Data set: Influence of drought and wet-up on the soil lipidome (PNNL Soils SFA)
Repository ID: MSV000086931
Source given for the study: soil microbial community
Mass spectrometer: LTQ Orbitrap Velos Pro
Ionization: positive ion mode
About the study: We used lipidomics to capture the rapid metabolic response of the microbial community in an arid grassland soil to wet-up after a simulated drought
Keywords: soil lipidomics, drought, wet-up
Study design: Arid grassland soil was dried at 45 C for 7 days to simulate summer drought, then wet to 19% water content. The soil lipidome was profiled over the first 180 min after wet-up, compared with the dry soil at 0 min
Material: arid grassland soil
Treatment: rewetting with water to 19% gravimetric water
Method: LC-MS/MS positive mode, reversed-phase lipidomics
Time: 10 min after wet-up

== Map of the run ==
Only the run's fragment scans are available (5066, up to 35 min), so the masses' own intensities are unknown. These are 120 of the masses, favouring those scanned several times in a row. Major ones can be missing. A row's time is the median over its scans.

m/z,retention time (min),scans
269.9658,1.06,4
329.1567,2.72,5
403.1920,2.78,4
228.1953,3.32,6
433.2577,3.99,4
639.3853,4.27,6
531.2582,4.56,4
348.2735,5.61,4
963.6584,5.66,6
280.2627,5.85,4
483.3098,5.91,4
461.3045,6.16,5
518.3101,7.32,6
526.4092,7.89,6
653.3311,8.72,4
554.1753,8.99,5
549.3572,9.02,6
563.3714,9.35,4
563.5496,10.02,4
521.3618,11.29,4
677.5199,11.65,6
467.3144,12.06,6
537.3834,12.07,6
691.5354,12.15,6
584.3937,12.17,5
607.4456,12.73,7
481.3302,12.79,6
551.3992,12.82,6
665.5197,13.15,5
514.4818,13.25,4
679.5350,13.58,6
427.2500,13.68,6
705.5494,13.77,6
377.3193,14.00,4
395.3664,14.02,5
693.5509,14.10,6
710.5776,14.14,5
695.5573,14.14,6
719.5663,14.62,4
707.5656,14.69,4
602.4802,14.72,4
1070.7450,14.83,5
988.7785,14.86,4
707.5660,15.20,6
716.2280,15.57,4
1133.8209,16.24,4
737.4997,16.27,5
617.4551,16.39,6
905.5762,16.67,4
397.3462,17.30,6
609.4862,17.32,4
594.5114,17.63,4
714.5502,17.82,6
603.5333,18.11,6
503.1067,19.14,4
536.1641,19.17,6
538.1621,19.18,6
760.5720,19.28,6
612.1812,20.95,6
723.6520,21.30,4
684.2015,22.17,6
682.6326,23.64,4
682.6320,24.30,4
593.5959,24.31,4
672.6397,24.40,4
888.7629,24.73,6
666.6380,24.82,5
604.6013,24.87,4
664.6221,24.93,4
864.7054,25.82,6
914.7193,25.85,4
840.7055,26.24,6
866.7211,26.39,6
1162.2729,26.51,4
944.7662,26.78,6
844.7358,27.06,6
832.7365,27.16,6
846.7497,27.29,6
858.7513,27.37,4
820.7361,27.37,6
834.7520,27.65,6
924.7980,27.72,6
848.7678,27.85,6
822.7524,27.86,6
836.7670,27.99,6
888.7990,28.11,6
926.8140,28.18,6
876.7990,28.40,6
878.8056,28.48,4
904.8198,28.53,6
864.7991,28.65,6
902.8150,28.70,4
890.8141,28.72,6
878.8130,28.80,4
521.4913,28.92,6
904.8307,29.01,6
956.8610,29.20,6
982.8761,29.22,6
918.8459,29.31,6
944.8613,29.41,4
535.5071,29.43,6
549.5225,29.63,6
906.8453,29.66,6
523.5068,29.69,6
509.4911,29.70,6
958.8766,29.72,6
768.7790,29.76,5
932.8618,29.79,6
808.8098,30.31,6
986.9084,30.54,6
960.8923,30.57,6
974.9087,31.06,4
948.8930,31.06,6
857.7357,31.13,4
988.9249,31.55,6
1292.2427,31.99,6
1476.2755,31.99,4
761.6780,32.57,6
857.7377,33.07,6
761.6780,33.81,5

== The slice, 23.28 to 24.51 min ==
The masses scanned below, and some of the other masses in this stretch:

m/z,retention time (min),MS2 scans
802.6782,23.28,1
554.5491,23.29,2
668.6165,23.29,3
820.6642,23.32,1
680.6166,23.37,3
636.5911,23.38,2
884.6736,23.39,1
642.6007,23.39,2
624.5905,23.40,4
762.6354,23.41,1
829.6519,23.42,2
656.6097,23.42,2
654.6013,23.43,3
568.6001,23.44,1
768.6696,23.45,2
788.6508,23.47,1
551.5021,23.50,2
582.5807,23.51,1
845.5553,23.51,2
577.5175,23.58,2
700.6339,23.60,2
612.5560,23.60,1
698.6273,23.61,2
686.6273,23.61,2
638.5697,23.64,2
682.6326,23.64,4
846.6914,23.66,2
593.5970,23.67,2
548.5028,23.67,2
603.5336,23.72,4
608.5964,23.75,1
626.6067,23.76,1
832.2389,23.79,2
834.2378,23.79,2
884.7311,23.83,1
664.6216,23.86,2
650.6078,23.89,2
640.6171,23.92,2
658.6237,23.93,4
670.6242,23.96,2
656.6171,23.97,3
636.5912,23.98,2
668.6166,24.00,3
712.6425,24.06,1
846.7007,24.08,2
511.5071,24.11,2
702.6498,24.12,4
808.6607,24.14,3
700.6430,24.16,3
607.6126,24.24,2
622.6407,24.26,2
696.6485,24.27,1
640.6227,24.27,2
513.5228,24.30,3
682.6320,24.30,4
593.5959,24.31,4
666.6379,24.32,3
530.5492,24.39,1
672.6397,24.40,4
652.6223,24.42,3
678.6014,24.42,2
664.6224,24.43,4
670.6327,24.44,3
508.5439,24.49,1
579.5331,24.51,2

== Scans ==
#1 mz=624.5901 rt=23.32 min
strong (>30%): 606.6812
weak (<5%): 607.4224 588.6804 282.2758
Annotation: Ion formula probably C39H78NO4+. Some main peaks are unassigned, so the spectrum may be mixed.

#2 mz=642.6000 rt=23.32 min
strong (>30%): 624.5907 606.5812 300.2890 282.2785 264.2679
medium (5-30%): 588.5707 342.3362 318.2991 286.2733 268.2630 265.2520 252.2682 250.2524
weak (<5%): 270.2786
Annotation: [M+H]+ of Cer 39:0;O4, C39H79NO5.
Peaks: 624.5907 C39H78NO4+ loss of H2O; 606.5812 C39H76NO3+ loss of 2 H2O; 588.5707 C39H74NO2+ loss of 3 H2O; 342.3362 C21H44NO2+; 318.2991 C18H40NO3+; 300.2890 C18H38NO2+; 286.2733 C17H36NO2+; 282.2785 C18H36NO+; 270.2786 C17H36NO+; 268.2630 C17H34NO+; 265.2520 C18H33O+; 264.2679 C18H34N+; 252.2682 C17H34N+; 250.2524 C17H32N+

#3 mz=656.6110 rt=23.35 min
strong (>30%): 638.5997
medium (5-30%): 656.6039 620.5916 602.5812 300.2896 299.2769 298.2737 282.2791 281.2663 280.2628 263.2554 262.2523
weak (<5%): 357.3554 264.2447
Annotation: Neutral losses: H2O to 638.5997, 2 H2O to 620.5916.

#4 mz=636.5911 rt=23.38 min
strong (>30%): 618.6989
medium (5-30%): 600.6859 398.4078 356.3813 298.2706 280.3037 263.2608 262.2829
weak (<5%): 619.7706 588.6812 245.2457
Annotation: Composition C40H78NO4+; not identified further. This scan alone may not settle the call. Some main peaks are unassigned, so the spectrum may be mixed.

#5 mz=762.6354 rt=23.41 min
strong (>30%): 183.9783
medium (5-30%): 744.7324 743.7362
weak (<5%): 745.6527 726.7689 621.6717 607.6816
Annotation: Ion formula probably C43H89NO7P+. This scan alone may not settle the call.

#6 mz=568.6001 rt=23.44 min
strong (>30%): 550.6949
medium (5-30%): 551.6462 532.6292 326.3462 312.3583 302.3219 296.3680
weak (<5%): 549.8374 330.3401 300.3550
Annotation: Likely inorganic or metal-containing ion. This scan alone may not settle the call.

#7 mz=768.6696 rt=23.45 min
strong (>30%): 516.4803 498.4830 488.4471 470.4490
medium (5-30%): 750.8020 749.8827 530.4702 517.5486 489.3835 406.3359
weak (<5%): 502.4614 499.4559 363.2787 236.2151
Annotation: Composition C46H90NO7+; not identified further. This scan alone may not settle the call.

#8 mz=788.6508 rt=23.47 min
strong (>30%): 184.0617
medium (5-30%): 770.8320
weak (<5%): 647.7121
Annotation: Ion formula probably C45H91NO7P+. This scan alone may not settle the call.

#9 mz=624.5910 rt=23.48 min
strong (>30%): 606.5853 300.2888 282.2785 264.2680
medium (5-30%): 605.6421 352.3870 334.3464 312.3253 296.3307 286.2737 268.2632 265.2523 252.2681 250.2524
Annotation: Elutes with scan 2, and together they fit one molecule, C39H79NO5, as [M+H]+ there and [M+H-H2O]+ here. So this ion is probably C39H78NO4+.
Peaks: 334.3464 C23H44N+; 312.3253 C20H42NO+; 300.2888 C18H38NO2+; 296.3307 C20H42N+; 286.2737 C17H36NO2+; 282.2785 C18H36NO+; 268.2632 C17H34NO+; 265.2523 C18H33O+; 264.2680 C18H34N+; 252.2681 C17H34N+; 250.2524 C17H32N+

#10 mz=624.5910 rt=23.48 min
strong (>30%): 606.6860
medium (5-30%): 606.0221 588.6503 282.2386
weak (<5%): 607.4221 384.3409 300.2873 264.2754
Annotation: Comes out with scan 2, and together they fit one molecule, C39H79NO5, as [M+H]+ there and [M+H-H2O]+ here. The ion is then C39H78NO4+.

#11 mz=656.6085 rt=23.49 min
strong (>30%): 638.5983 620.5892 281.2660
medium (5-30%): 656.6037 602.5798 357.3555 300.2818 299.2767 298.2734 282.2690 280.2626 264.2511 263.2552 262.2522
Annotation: Ion formula probably C40H80NO5+. What was isolated is the M+2 isotope of that ion.

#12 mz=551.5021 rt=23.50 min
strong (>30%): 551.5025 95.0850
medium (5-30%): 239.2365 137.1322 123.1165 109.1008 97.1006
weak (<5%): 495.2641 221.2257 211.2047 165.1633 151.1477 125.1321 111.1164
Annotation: Composition C35H67O4+; not identified further.
Peaks: 551.5025 precursor; 239.2365 C16H31O+; 221.2257 C16H29+; 211.2047 C14H27O+; 165.1633 C12H21+; 151.1477 C11H19+; 137.1322 C10H17+; 125.1321 C9H17+; 123.1165 C9H15+; 111.1164 C8H15+; 109.1008 C8H13+; 97.1006 C7H13+; 95.0850 C7H11+

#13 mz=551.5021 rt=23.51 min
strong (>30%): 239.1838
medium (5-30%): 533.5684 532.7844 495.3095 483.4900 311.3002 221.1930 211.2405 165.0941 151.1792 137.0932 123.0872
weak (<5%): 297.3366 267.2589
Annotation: Composition C35H67O4+; not identified further. This scan alone may not settle the call.

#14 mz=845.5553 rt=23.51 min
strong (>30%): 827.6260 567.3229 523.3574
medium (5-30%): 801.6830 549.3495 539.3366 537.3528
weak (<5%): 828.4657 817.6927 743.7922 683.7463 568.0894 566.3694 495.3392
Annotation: Ion formula probably C53H73N4O5+. This scan alone may not settle the call.
Peaks: 549.3495 C42H45+; 539.3366 C34H43N4O2+; 523.3574 C37H47O2+

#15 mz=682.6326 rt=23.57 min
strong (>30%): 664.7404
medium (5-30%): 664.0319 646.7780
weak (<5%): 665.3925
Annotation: Ion formula probably C42H84NO5+. Some main peaks are unassigned, so the spectrum may be mixed.

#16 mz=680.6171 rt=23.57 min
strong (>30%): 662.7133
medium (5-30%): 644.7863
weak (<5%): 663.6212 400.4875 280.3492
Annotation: Ion formula probably C42H82NO5+. This scan alone may not settle the call. Some main peaks are unassigned, so the spectrum may be mixed.

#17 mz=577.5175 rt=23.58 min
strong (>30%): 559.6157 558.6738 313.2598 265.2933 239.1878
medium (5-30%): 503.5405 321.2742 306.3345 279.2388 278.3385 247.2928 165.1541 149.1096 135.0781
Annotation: Composition C37H69O4+; not identified further. This scan alone may not settle the call. Some main peaks are unassigned, so the spectrum may be mixed.

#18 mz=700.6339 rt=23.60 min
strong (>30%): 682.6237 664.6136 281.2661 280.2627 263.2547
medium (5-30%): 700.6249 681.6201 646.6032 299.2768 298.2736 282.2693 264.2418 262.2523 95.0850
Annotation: Ion formula probably C42H84NO6+. What was isolated is the M+2 isotope of that ion.

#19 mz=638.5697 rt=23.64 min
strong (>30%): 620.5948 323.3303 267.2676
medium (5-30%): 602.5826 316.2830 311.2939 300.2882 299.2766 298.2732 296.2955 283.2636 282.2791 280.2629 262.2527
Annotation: Ion formula probably C39H76NO5+.
Peaks: 323.3303 C22H43O+; 316.2830 C18H38NO3+; 311.2939 C20H39O2+; 300.2882 C18H38NO2+; 298.2732 C18H36NO2+; 283.2636 C18H35O2+; 282.2791 C18H36NO+; 280.2629 C18H34NO+; 267.2676 C18H35O+; 262.2527 C18H32N+

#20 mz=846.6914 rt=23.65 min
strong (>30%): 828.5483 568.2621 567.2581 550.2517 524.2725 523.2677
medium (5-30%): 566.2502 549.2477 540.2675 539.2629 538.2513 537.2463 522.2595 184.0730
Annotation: Ion formula probably C48H94NO10+. What was isolated is the M+2 isotope of that ion.

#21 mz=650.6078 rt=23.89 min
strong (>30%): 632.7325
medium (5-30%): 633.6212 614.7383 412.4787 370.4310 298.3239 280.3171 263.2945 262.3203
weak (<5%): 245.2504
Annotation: Composition C41H80NO4+; not identified further. This scan alone may not settle the call. Some main peaks are unassigned, so the spectrum may be mixed.

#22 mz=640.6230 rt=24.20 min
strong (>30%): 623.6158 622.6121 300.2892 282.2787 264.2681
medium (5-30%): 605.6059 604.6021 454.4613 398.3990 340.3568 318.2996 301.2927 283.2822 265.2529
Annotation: Likely the lipid Cer 40:0;O3 (C40H81NO4, [M+H]+).
Peaks: 622.6121 C40H80NO3+ loss of H2O; 604.6021 C40H78NO2+ loss of 2 H2O; 454.4613 C29H60NO2+; 398.3990 C25H52NO2+; 340.3568 C22H46NO+; 318.2996 C18H40NO3+; 300.2892 C18H38NO2+; 282.2787 C18H36NO+; 265.2529 C18H33O+; 264.2681 C18H34N+

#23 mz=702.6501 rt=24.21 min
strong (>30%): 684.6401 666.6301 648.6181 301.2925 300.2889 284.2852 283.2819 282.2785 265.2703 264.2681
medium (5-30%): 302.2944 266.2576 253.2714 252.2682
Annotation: Ion formula probably C42H86NO6+. What was isolated is the M+2 isotope of that ion.

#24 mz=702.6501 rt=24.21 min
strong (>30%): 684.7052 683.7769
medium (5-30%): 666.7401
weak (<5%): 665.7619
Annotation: Composition C42H86NO6+; not identified further. What was isolated is the M+2 isotope of that ion.

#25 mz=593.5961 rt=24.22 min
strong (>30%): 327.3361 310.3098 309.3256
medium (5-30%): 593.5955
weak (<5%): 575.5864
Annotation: [M+H]+ of C38H76N2O2; probably CCCCCCCCCCCCCCCCCC(=O)NCCNC(=O)CCCCCCCCCCCCCCCCC or a near isomer.
Peaks: 593.5955 precursor; 327.3361 C20H43N2O+; 310.3098 C20H40NO+; 309.3256 C20H41N2+

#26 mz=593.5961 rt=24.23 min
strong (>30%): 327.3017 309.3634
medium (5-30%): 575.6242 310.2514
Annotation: Ion formula probably C38H77N2O2+. This scan alone may not settle the call. Some main peaks are unassigned, so the spectrum may be mixed.

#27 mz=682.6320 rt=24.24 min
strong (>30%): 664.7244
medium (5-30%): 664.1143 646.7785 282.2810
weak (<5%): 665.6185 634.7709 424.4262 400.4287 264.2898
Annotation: Composition C42H84NO5+; not identified further. This scan alone may not settle the call. Some main peaks are unassigned, so the spectrum may be mixed.

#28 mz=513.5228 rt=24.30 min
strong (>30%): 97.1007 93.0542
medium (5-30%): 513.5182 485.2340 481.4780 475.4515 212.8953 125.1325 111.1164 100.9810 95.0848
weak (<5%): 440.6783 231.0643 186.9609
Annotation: A weak lead: MG O-30:0, C33H68O3, [M+H]+.
Peaks: 513.5182 precursor; 125.1325 C9H17+; 111.1164 C8H15+; 97.1007 C7H13+; 95.0848 C7H11+; 93.0542 C3H9O3+

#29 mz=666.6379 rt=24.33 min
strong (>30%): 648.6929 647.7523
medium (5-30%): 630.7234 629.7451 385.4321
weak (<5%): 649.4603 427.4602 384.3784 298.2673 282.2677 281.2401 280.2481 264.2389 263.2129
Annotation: Ion formula probably C42H84NO4+. Some main peaks are unassigned, so the spectrum may be mixed.

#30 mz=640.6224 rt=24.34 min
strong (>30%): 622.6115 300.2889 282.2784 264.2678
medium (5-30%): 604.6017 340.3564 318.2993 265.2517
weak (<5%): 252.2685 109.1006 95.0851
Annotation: Likely the lipid Cer 40:0;O3 (C40H81NO4, [M+H]+).
Peaks: 622.6115 C40H80NO3+ loss of H2O; 604.6017 C40H78NO2+ loss of 2 H2O; 340.3564 C22H46NO+; 318.2993 C18H40NO3+; 300.2889 C18H38NO2+; 282.2784 C18H36NO+; 265.2517 C18H33O+; 264.2678 C18H34N+; 252.2685 C17H34N+

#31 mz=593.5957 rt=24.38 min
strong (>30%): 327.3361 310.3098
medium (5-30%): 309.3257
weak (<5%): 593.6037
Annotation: [M+H]+ of C38H76N2O2; probably CCCCCCCCCCCCCCCCCC(=O)NCCNC(=O)CCCCCCCCCCCCCCCCC or a near isomer.
Peaks: 327.3361 C20H43N2O+; 310.3098 C20H40NO+; 309.3257 C20H41N2+

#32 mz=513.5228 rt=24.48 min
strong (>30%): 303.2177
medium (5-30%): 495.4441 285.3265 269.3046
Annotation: Composition C33H69O3+; not identified further. This scan alone may not settle the call. Some main peaks are unassigned, so the spectrum may be mixed.

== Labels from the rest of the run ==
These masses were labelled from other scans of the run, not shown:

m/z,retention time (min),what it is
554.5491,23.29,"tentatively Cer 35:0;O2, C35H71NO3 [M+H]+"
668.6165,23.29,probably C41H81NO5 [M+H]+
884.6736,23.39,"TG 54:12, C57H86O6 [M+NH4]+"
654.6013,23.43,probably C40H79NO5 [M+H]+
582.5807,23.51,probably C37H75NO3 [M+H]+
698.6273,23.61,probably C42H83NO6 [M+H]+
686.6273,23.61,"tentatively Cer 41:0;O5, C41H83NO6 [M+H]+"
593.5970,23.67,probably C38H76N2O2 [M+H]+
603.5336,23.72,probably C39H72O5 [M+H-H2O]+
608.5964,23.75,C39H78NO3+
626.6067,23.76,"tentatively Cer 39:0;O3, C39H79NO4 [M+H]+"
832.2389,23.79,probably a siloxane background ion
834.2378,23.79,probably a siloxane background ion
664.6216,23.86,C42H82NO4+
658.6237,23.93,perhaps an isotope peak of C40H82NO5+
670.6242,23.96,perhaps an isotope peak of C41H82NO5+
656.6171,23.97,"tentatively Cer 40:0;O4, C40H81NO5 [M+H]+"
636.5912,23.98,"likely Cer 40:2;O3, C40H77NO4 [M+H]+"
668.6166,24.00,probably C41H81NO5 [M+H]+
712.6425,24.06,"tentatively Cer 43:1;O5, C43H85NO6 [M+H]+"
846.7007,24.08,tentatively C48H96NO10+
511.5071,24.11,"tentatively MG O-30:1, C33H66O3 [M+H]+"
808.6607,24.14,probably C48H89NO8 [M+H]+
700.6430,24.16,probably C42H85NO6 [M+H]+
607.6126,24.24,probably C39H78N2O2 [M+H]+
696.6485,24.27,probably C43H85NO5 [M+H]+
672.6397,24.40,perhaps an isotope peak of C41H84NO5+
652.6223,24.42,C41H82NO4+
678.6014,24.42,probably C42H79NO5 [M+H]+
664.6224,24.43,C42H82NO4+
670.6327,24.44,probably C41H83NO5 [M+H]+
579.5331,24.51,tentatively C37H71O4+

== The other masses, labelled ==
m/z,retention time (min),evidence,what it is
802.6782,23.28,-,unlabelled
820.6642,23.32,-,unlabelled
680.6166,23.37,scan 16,tentatively C42H82NO5+ (the spectrum may be mixed)
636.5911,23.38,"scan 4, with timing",probably [M+H-H2O]+ of the molecule that gives 654.6013 (C40H79NO5)
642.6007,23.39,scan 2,"Cer 39:0;O4, C39H79NO5 [M+H]+"
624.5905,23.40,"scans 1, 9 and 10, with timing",probably [M+H-H2O]+ of the molecule that gives 642.6007 (Cer 39:0;O4)
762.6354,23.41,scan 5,tentatively C43H89NO7P+
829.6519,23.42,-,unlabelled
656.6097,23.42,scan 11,perhaps an isotope peak of C40H80NO5+
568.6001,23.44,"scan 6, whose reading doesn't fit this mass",unlabelled
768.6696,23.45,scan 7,probably C46H90NO7+
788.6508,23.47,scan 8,tentatively C45H91NO7P+
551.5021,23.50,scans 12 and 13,C35H67O4+
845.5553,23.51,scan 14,tentatively C53H73N4O5+
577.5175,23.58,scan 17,probably C37H69O4+ (the spectrum may be mixed)
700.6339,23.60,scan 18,perhaps an isotope peak of C42H84NO6+
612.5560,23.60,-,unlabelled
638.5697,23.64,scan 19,tentatively C39H76NO5+
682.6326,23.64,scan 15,tentatively C42H84NO5+ (the spectrum may be mixed)
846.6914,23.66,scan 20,perhaps an isotope peak of C48H94NO10+
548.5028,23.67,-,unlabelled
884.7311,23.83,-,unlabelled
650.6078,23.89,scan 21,probably C41H80NO4+ (the spectrum may be mixed)
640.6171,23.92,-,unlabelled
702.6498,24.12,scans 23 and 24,perhaps an isotope peak of C42H86NO6+
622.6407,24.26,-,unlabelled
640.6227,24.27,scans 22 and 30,"likely Cer 40:0;O3, C40H81NO4 [M+H]+"
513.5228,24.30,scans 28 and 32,"tentatively MG O-30:0, C33H68O3 [M+H]+"
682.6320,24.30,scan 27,probably C42H84NO5+ (the spectrum may be mixed)
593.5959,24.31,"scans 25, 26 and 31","likely CCCCCCCCCCCCCCCCCC(=O)NCCNC(=O)CCCCCCCCCCCCCCCCC or an isomer, C38H76N2O2 [M+H]+, usually a lab contaminant"
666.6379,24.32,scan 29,tentatively C42H84NO4+ (the spectrum may be mixed)
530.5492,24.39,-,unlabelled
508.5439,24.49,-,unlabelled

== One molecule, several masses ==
- At 23.39 min, 2 masses probably come from one molecule, Cer 39:0;O4 (C39H79NO5): 642.6007 [M+H]+ and 624.5905 [M+H-H2O]+.
- At 23.43 min, 2 masses probably come from one molecule, C40H79NO5: 654.6013 [M+H]+ and 636.5911 [M+H-H2O]+.